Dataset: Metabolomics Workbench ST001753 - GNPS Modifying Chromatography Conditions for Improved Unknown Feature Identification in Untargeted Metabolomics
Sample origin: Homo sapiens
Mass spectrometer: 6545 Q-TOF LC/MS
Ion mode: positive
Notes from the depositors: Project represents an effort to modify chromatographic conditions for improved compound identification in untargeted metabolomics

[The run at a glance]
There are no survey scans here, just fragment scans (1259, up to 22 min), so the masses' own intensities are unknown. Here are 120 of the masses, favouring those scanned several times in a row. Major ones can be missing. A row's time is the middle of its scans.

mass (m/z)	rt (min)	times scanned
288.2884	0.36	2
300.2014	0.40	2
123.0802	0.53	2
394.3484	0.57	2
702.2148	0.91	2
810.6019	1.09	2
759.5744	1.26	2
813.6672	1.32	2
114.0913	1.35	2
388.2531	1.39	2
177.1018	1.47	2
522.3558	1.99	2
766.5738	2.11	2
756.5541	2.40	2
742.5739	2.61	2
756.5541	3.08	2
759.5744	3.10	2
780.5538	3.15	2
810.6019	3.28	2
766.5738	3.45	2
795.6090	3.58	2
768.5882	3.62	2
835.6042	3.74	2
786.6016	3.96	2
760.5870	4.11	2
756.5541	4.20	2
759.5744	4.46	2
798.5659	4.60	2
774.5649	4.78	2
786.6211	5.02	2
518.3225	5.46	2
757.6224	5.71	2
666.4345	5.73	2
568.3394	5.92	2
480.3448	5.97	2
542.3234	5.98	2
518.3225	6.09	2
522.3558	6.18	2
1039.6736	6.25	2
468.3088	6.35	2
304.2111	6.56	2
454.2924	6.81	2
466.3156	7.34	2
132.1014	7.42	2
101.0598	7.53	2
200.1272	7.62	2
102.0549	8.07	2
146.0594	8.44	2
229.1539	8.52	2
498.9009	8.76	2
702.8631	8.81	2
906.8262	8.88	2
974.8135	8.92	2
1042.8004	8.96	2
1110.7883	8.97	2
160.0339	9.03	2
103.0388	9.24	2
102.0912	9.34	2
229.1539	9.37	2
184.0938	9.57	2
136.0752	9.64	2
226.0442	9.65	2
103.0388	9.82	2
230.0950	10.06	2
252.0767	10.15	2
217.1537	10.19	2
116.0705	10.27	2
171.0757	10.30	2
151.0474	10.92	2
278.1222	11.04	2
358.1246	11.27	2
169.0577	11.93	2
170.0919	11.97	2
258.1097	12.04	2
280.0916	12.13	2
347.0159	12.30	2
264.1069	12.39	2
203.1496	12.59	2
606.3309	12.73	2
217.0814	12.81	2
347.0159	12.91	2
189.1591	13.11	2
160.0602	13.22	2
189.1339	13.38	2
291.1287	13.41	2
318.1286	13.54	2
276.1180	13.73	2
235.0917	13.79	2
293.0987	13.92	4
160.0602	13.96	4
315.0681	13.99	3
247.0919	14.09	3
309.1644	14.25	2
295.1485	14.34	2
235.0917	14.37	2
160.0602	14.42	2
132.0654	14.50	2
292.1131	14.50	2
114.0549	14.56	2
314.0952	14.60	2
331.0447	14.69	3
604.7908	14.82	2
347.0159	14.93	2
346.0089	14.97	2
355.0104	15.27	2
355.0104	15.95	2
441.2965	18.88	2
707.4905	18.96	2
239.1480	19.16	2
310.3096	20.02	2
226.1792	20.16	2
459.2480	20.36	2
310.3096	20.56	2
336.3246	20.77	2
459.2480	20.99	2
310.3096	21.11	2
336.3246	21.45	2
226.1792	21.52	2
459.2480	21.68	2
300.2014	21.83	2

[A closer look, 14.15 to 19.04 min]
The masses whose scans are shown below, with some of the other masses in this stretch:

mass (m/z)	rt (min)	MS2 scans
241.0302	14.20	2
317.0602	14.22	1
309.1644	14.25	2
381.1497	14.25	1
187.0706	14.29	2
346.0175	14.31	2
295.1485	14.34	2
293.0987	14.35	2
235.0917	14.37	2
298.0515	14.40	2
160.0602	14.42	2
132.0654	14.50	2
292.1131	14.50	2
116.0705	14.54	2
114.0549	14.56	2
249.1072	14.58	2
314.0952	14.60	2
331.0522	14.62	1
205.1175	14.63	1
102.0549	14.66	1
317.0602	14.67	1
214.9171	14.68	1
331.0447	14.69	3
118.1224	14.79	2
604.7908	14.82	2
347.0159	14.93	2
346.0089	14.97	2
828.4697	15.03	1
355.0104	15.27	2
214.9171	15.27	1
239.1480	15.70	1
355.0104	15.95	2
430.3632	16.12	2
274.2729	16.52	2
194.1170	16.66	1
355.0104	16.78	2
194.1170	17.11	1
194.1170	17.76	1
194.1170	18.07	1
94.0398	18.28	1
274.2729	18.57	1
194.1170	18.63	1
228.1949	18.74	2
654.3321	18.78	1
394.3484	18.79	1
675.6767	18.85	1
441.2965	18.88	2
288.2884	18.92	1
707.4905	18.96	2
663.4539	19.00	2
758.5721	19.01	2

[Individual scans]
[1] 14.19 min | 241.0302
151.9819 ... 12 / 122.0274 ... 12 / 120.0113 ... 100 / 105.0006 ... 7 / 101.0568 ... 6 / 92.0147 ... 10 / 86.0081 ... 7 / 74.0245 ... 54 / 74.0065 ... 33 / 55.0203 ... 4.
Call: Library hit: Cystine; C6H12N2O4S2; [M+H]+; C(=O)(O)C(N)CSSCC(N)C(=O)O.
Peak assignments:
74.0065: C2H4NS+
74.0245: C2H4NO2+
105.0006: C3H5O2S+
120.0113: C3H6NO2S+
122.0274: C3H8NO2S+

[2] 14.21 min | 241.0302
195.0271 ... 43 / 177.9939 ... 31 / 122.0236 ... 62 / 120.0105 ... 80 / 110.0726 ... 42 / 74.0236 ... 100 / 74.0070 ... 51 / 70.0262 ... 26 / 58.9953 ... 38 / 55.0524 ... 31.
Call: Formula C6H12N2O4S2, ion [M+H]+. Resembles Cystine (NC(CSSCC(N)C(=O)O)C(=O)O) but not peak for peak; possibly an isomer.
Peak assignments:
58.9953: C2H3S+
74.0070: C2H4NS+
74.0236: C2H4NO2+
120.0105: C3H6NO2S+
122.0236: C6H4NO2+

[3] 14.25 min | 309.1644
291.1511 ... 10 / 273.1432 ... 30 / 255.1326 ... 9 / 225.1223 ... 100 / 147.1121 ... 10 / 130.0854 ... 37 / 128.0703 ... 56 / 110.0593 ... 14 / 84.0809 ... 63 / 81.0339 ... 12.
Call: [M+H]+ of fructosyl-lysine (C12H24N2O7); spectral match. NC(CCCCNCC(=O)C(O)C(O)C(O)CO)C(=O)O.
Peak assignments:
81.0339: C5H5O+
84.0809: C5H10N+
110.0593: C6H8NO+
128.0703: C6H10NO2+
130.0854: C6H12NO2+ (piece *CCCCC(N)C(=O)O)
147.1121: C6H15N2O2+ (piece *NCCCCC(N)C(=O)O)
225.1223: C11H17N2O3+
255.1326: C12H19N2O4+ (3 H2O lost)
273.1432: C12H21N2O5+ (2 H2O lost)

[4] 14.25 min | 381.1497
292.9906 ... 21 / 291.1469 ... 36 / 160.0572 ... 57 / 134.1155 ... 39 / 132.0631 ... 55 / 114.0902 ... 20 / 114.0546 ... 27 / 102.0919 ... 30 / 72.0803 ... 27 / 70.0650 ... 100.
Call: Ion formula C14H25N2O10+; adduct and structure open. A better scan would help confirm this.

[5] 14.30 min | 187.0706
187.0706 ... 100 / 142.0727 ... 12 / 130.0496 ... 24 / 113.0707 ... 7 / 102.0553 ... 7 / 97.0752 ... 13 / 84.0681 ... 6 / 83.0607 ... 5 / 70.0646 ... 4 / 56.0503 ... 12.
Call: Ion formula C7H11N2O4+; adduct and structure open.
Peak assignments:
56.0503: C3H6N+
70.0646: C4H8N+
83.0607: C4H7N2+
97.0752: C5H9N2+ (C2H2O4 lost)
102.0553: C4H8NO2+ (C3H3NO2 lost)
113.0707: C5H9N2O+ (C2H2O3 lost)
130.0496: C5H8NO3+ (C2H3NO lost)
187.0706: precursor

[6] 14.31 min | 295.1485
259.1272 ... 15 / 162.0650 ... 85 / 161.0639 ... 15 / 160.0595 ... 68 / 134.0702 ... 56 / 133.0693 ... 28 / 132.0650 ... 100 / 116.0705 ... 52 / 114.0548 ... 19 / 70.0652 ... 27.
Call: C11H23N2O7+; most likely C11H22N2O7 as [M+H]+. No structure assigned.
Peak assignments:
70.0652: C4H8N+
114.0548: C5H8NO2+
116.0705: C5H10NO2+
132.0650: C5H10NO3+
160.0595: C6H10NO4+
259.1272: C11H19N2O5+ (2 H2O lost)

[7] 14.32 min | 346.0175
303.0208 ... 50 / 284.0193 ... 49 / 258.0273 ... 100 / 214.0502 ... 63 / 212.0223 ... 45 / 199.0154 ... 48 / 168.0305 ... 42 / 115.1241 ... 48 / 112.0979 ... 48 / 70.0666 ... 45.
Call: Reads as metal adduct ion.

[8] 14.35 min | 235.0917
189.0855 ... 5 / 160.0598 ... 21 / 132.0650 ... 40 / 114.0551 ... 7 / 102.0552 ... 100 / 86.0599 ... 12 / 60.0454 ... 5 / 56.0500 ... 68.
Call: Likely Ethylenediaminetriacetic acid, O=C(O)CNCCN(CC(=O)O)CC(=O)O (C8H14N2O6, [M+H]+).
Chance of each structure for C8H14N2O6 [M+H]+:
Ethylenediaminetriacetic acid, O=C(O)CNCCN(CC(=O)O)CC(=O)O 0.70
not listed 0.30
Peak assignments:
56.0500: C3H6N+
60.0454: C2H6NO+
86.0599: C4H8NO+
102.0552: C4H8NO2+ (piece *CCNCC(=O)O)
114.0551: C5H8NO2+
132.0650: C5H10NO3+
160.0598: C6H10NO4+ (piece *CCN(CC(=O)O)CC(=O)O)

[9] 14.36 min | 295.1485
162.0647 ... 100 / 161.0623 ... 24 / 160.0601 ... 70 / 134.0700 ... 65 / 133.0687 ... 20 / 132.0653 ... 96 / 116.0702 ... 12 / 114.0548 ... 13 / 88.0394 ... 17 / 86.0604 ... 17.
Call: C11H23N2O7+; most likely C11H22N2O7 as [M+H]+. No structure assigned.
Peak assignments:
86.0604: C4H8NO+
88.0394: C3H6NO2+
114.0548: C5H8NO2+
116.0702: C5H10NO2+
132.0653: C5H10NO3+
160.0601: C6H10NO4+

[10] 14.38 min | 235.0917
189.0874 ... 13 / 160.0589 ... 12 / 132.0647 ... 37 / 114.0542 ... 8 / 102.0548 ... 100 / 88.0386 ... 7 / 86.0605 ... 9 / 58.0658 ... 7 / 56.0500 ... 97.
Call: Likely Ethylenediaminetriacetic acid, O=C(O)CNCCN(CC(=O)O)CC(=O)O (C8H14N2O6, [M+H]+).
Chance of each structure for C8H14N2O6 [M+H]+:
Ethylenediaminetriacetic acid, O=C(O)CNCCN(CC(=O)O)CC(=O)O 0.70
not listed 0.30
Peak assignments:
56.0500: C3H6N+
58.0658: C3H8N+
86.0605: C4H8NO+
88.0386: C3H6NO2+
102.0548: C4H8NO2+ (piece *CCNCC(=O)O)
114.0542: C5H8NO2+
132.0647: C5H10NO3+
189.0874: C7H13N2O4+ (CH2O2 lost)

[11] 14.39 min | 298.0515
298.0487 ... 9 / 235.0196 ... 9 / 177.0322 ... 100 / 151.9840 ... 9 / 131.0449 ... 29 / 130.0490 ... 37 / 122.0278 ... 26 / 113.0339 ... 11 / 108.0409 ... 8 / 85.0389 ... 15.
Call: [M+H]+ of C8H15N3O5S2; probably Cystinylglycine, NC(CSSCC(N)C(=O)NCC(=O)O)C(=O)O or a near isomer.
Peak assignments:
85.0389: C3H5N2O+
113.0339: C4H5N2O2+
122.0278: C3H8NO2S+
130.0490: C5H8NO3+
131.0449: C4H7N2O3+
151.9840: C3H6NO2S2+
177.0322: C5H9N2O3S+
235.0196: C7H11N2O3S2+ (CH5NO2 lost)

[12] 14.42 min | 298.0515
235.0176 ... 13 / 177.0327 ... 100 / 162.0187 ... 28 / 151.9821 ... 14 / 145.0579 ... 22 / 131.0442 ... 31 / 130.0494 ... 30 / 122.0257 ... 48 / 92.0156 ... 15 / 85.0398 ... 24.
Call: [M+H]+ of C8H15N3O5S2; probably Cystinylglycine, NC(CSSCC(N)C(=O)NCC(=O)O)C(=O)O or a near isomer. Class: Carboxylic acids and derivatives.
Peak assignments:
85.0398: C3H5N2O+
92.0156: C2H6NOS+
130.0494: C5H8NO3+
131.0442: C4H7N2O3+
177.0327: C5H9N2O3S+

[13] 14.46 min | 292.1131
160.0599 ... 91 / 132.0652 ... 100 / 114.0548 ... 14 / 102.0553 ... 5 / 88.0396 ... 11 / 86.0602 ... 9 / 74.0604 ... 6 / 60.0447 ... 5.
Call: [M+H]+ of C10H17N3O7; best candidate, uncertain: NC(=O)CN(CCN(CC(=O)O)CC(=O)O)CC(=O)O.
Chance of each structure for C10H17N3O7 [M+H]+:
NC(=O)CN(CCN(CC(=O)O)CC(=O)O)CC(=O)O 0.69
not listed 0.31
Peak assignments:
60.0447: C2H6NO+
74.0604: C3H8NO+
86.0602: C4H8NO+
88.0396: C3H6NO2+
102.0553: C4H8NO2+
114.0548: C5H8NO2+
132.0652: C5H10NO3+
160.0599: C6H10NO4+

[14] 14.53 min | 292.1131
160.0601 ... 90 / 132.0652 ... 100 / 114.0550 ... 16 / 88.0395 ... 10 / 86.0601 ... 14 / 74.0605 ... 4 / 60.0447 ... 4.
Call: [M+H]+ of C10H17N3O7; best candidate, uncertain: NC(=O)CN(CCN(CC(=O)O)CC(=O)O)CC(=O)O. Class: Carboxylic acids and derivatives.
Chance of each structure for C10H17N3O7 [M+H]+:
NC(=O)CN(CCN(CC(=O)O)CC(=O)O)CC(=O)O 0.69
not listed 0.31
Peak assignments:
60.0447: C2H6NO+
74.0605: C3H8NO+
86.0601: C4H8NO+
88.0395: C3H6NO2+
114.0550: C5H8NO2+
132.0652: C5H10NO3+
160.0601: C6H10NO4+

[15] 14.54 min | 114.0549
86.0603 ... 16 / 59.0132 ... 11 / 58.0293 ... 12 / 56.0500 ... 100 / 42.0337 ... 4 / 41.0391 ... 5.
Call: Ion formula C5H8NO2+; adduct and structure open. Possibly formed in the source.
Peak assignments:
41.0391: C3H5+ (C2H3NO2 lost)
42.0337: C2H4N+ (C3H4O2 lost)
56.0500: C3H6N+ (C2H2O2 lost)
58.0293: C2H4NO+ (C3H4O lost)
59.0132: C2H3O2+ (C3H5N lost)
86.0603: C4H8NO+ (CO lost)

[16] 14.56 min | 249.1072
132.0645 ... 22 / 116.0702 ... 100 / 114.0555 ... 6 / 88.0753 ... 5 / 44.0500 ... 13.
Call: [M+H]+ of C9H16N2O6; a weak lead is 2-[2-[bis(carboxymethyl)amino]ethyl-methylamino]acetic acid, CN(CCN(CC(=O)O)CC(=O)O)CC(=O)O or something close to it.
Chance of each structure for C9H16N2O6 [M+H]+:
2-[2-[bis(carboxymethyl)amino]ethyl-methylamino]acetic acid, CN(CCN(CC(=O)O)CC(=O)O)CC(=O)O 0.30
CC(NCCN(CC(=O)O)CC(=O)O)C(=O)O (in silico) 0.06
not listed 0.64
Peak assignments:
44.0500: C2H6N+
88.0753: C4H10NO+
114.0555: C5H8NO2+
116.0702: C5H10NO2+
132.0645: C5H10NO3+

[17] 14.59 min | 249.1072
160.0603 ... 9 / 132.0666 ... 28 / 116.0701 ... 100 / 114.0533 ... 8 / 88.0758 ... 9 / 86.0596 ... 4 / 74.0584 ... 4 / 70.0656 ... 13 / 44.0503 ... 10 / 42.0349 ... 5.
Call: [M+H]+ of C9H16N2O6; a weak lead is 2-[2-[bis(carboxymethyl)amino]ethyl-methylamino]acetic acid, CN(CCN(CC(=O)O)CC(=O)O)CC(=O)O or something close to it.
Chance of each structure for C9H16N2O6 [M+H]+:
2-[2-[bis(carboxymethyl)amino]ethyl-methylamino]acetic acid, CN(CCN(CC(=O)O)CC(=O)O)CC(=O)O 0.30
CC(NCCN(CC(=O)O)CC(=O)O)C(=O)O (in silico) 0.06
not listed 0.64
Peak assignments:
44.0503: C2H6N+
70.0656: C4H8N+
86.0596: C4H8NO+
88.0758: C4H10NO+
116.0701: C5H10NO2+
132.0666: C5H10NO3+
160.0603: C6H10NO4+ (C3H7NO2 lost)

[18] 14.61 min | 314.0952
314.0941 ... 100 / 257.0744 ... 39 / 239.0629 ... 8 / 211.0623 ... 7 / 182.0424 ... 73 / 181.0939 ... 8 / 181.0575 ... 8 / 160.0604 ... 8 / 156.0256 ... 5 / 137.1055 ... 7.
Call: [M+Na]+ of C10H17N3O7; best candidate, uncertain: NC(=O)CN(CCN(CC(=O)O)CC(=O)O)CC(=O)O. Class: Carboxylic acids and derivatives.
Chance of each structure for C10H17N3O7 [M+Na]+:
NC(=O)CN(CCN(CC(=O)O)CC(=O)O)CC(=O)O 0.51
O=C(O)CNC(=O)CNCCN(CC(=O)O)CC(=O)O (in silico) 0.04
not listed 0.45
Peak assignments:
137.1055: C6H14N2Na+
160.0604: C6H10NO4+
181.0575: C6H10N2NaO3+
181.0939: C7H14N2NaO2+
182.0424: C6H9NNaO4+
239.0629: C8H12N2NaO5+ (C2H5NO2 lost)
257.0744: C8H14N2NaO6+ (C2H3NO lost)
314.0941: precursor

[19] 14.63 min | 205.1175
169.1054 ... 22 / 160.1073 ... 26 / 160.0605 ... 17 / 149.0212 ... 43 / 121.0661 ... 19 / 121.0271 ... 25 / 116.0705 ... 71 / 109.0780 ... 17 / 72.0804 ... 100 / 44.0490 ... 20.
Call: Ion formula probably C8H17N2O4+.
Peak assignments:
44.0490: C2H6N+
72.0804: C4H10N+
116.0705: C5H10NO2+ (C3H7NO2 lost)
160.0605: C6H10NO4+ (C2H7N lost)

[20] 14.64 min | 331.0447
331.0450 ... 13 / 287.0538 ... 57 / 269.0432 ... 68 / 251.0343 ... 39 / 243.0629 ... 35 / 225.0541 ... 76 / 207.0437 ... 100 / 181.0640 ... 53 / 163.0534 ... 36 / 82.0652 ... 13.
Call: Reads as calcium adduct ion (CaC10H15N2O8+). A better scan would help confirm this.

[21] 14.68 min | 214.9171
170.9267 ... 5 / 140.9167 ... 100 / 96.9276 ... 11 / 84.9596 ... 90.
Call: Reads as inorganic or metal-containing ion.

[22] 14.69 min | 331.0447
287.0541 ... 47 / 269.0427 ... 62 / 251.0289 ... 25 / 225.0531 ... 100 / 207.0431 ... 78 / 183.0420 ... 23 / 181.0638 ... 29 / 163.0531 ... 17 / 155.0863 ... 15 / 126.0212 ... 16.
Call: Reads as calcium adduct ion (CaC10H15N2O8+).

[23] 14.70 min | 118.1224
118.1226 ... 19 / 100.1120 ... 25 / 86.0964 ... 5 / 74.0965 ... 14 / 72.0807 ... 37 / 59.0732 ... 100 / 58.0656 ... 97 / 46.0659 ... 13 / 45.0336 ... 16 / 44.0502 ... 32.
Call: Likely N,N-Diethylethanolamine, CCN(CC)CCO (C6H15NO, [M+H]+).
Chance of each structure for C6H15NO [M+H]+:
N,N-Diethylethanolamine, CCN(CC)CCO 0.80
not listed 0.20
Peak assignments:
44.0502: C2H6N+ (C4H10O lost)
45.0336: C2H5O+ (C4H11N lost)
46.0659: C2H8N+ (C4H8O lost)
58.0656: C3H8N+ (C3H8O lost)
72.0807: C4H10N+ (C2H6O lost)
74.0965: C4H12N+ (C2H4O lost)
86.0964: C5H12N+ (CH4O lost)
100.1120: C6H14N+ (H2O lost)
118.1226: precursor

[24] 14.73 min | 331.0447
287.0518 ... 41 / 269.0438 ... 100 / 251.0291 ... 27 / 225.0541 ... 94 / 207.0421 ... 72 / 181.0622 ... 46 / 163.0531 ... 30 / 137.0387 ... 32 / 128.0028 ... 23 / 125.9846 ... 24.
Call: Reads as calcium adduct ion (CaC10H15N2O8+).

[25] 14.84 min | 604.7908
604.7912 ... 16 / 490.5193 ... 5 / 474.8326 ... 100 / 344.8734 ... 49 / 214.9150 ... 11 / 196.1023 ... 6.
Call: Reads as inorganic or metal-containing ion.

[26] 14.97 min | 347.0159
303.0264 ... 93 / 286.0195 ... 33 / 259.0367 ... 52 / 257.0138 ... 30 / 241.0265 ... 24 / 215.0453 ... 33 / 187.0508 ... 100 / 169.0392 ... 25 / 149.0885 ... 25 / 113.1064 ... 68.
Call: Neutral losses: CO2 to 303.0264. Fragments with one fitting formula: 113.1064 C6H13N2+.

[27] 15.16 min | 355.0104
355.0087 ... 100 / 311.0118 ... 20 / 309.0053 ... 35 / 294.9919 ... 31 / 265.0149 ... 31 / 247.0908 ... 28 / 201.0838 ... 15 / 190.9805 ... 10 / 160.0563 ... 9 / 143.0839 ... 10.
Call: Neutral losses: CH2O2 to 309.0053.

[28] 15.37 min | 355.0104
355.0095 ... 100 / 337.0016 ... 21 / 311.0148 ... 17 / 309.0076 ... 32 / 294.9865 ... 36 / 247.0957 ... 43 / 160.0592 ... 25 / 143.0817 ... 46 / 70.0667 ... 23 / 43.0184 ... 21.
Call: Neutral losses: H2O to 337.0016. Fragments with one fitting formula: 43.0184 C2H3O+.

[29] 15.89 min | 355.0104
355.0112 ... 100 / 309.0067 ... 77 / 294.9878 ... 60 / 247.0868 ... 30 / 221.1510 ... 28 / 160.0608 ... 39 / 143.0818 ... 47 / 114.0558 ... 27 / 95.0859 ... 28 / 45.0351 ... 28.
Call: Neutral losses: CH2O2 to 309.0067. Fragments with one fitting formula: 114.0558 C5H8NO2+, 95.0859 C7H11+.

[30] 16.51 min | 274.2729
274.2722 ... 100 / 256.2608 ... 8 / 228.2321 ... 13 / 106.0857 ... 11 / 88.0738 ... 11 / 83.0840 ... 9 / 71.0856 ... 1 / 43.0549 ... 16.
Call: C16H36NO2+; most likely C16H35NO2 as [M+H]+. No structure assigned.
Chance of each structure:
Lauryldiethanolamine, CCCCCCCCCCCCN(CCO)CCO as [M+H]+ 0.46
Palmitic acid, CCCCCCCCCCCCCCCC(=O)O as [M+NH4]+ 0.17
not listed 0.37
Peak assignments:
43.0549: C3H7+
71.0856: C5H11+
106.0857: C4H12NO2+
228.2321: C14H30NO+ (C2H6O lost)
274.2722: precursor

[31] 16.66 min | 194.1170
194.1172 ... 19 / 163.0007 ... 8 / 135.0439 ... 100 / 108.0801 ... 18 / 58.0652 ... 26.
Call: C11H16NO2+; most likely C11H15NO2 as [M+H]+. No structure assigned.
Chance of each structure for C11H15NO2 [M+H]+:
1,3-Benzodioxolylbutanamine, CCC(N)Cc1ccc2c(c1)OCO2 0.12
3-[[ethyl(methyl)amino]methyl]benzoic acid, CCN(C)Cc1cccc(C(=O)O)c1 0.03
CNC(C)Cc1cccc(C(=O)O)c1 (in silico) 0.03
not listed 0.82
Peak assignments:
58.0652: C3H8N+
108.0801: C7H10N+ (C4H6O2 lost)
135.0439: C8H7O2+ (C3H9N lost)
194.1172: precursor

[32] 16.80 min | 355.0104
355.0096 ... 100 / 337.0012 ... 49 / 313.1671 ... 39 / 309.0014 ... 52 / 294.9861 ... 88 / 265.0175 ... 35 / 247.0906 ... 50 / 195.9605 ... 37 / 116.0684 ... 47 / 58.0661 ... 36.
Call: Neutral losses: H2O to 337.0012. Fragments with one fitting formula: 58.0661 C3H8N+.

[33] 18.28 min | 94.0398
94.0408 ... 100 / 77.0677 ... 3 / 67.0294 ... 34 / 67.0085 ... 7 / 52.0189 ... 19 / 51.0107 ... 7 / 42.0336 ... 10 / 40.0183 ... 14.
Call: C4H4N3+; most likely C4H3N3 as [M+H]+. No structure assigned.
Chance of each structure for C4H3N3 [M+H]+:
1H-imidazole-5-carbonitrile, N#Cc1cnc[nH]1 0.08
2-(aminomethylidene)propanedinitrile, N#CC(C#N)=CN 0.07
not listed 0.85
Peak assignments:
40.0183: C2H2N+ (C2H2N2 lost)
51.0107: C3HN+•
52.0189: C3H2N+ (CH2N2 lost)
67.0294: C3H3N2+ (HCN lost)
94.0408: precursor

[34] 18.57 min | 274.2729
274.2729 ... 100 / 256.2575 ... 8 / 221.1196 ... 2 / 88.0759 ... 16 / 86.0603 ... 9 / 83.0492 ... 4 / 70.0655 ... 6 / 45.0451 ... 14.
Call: Ion formula C16H36NO2+; adduct and structure open.
Peak assignments:
70.0655: C4H8N+
83.0492: C5H7O+
86.0603: C4H8NO+
88.0759: C4H10NO+
274.2729: precursor

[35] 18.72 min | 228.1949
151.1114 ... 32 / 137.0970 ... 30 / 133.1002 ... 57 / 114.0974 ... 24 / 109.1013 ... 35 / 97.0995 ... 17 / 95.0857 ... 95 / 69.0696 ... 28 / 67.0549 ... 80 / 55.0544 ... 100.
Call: Ion formula C13H26NO2+; adduct and structure open.
Peak assignments:
55.0544: C4H7+
67.0549: C5H7+
69.0696: C5H9+
95.0857: C7H11+
109.1013: C8H13+
133.1002: C10H13+
151.1114: C10H15O+

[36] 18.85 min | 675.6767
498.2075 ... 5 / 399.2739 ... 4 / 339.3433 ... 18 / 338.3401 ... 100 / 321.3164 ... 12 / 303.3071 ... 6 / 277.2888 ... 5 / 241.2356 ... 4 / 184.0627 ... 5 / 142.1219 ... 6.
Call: Ion formula C44H87N2O2+; adduct and structure open.
Peak assignments:
142.1219: C8H16NO+
277.2888: C20H37+
321.3164: C22H41O+
338.3401: C22H44NO+

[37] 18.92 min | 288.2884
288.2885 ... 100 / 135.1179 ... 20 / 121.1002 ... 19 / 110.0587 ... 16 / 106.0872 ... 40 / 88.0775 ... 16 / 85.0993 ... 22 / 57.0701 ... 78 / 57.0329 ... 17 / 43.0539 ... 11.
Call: Ion formula C17H38NO2+; adduct and structure open.
Peak assignments:
43.0539: C3H7+
57.0329: C3H5O+
57.0701: C4H9+
121.1002: C9H13+
135.1179: C10H15+
288.2885: precursor

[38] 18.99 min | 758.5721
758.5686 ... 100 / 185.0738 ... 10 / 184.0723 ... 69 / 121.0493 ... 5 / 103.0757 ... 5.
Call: Level 3: PC 34:2 | C42H80NO8P | [M+H]+.
Peak assignments:
103.0757: C5H11O2+
121.0493: C4H9O4+
184.0723: C5H15NO4P+
758.5686: precursor

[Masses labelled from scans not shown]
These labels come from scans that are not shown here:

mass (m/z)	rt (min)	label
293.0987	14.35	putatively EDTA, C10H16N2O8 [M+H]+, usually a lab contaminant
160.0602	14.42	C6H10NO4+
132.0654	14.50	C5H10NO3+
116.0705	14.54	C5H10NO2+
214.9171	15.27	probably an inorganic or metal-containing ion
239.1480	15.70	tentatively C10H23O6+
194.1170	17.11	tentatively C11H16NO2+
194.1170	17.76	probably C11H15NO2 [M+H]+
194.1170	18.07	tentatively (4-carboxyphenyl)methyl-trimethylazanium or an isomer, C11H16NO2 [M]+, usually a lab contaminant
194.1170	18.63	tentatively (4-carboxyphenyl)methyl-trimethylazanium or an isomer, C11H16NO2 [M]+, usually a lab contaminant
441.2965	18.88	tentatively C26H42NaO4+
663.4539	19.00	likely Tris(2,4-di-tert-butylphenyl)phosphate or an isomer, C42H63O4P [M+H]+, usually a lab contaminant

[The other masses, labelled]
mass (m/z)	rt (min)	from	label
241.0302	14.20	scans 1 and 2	putatively Cystine, C6H12N2O4S2 [M+H]+
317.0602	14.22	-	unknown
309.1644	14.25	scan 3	putatively fructosyl-lysine, C12H24N2O7 [M+H]+
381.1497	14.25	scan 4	probably C14H25N2O10+
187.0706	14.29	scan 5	C7H11N2O4+
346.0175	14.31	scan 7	probably a metal adduct ion
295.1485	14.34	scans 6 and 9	probably C11H22N2O7 [M+H]+
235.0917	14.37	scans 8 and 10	likely Ethylenediaminetriacetic acid, C8H14N2O6 [M+H]+
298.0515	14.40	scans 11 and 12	likely Cystinylglycine or an isomer, C8H15N3O5S2 [M+H]+
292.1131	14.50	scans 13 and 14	tentatively NC(=O)CN(CCN(CC(=O)O)CC(=O)O)CC(=O)O, C10H17N3O7 [M+H]+, usually a lab contaminant
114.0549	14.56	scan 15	C5H8NO2+
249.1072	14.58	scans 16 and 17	tentatively 2-[2-[bis(carboxymethyl)amino]ethyl-methylamino]acetic acid or an isomer, C9H16N2O6 [M+H]+, usually a lab contaminant
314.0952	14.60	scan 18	tentatively NC(=O)CN(CCN(CC(=O)O)CC(=O)O)CC(=O)O, C10H17N3O7 [M+Na]+, usually a lab contaminant
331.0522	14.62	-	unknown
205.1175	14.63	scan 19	tentatively C8H17N2O4+
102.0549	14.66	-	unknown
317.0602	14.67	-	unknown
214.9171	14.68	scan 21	probably an inorganic or metal-containing ion
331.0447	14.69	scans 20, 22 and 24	probably a calcium adduct ion
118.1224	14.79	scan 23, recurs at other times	likely N,N-Diethylethanolamine, C6H15NO [M+H]+, usually a lab contaminant (perhaps background, or a peak's tail)
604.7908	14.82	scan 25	probably an inorganic or metal-containing ion
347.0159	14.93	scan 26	unknown
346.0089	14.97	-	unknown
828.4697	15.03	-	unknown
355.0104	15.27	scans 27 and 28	unknown
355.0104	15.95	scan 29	unknown
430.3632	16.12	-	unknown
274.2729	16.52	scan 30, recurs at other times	probably C16H35NO2 [M+H]+ (perhaps background, or a peak's tail)
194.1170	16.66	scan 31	probably C11H15NO2 [M+H]+
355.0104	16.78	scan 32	unknown
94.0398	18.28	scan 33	probably C4H3N3 [M+H]+
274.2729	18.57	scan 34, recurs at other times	C16H36NO2+ (perhaps background, or a peak's tail)
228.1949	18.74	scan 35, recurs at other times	C13H26NO2+ (perhaps background, or a peak's tail)
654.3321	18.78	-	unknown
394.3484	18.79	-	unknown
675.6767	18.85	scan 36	C44H87N2O2+
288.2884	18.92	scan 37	C17H38NO2+
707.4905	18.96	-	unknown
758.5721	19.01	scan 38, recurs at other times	PC 34:2, C42H80NO8P [M+H]+ (perhaps background, or a peak's tail)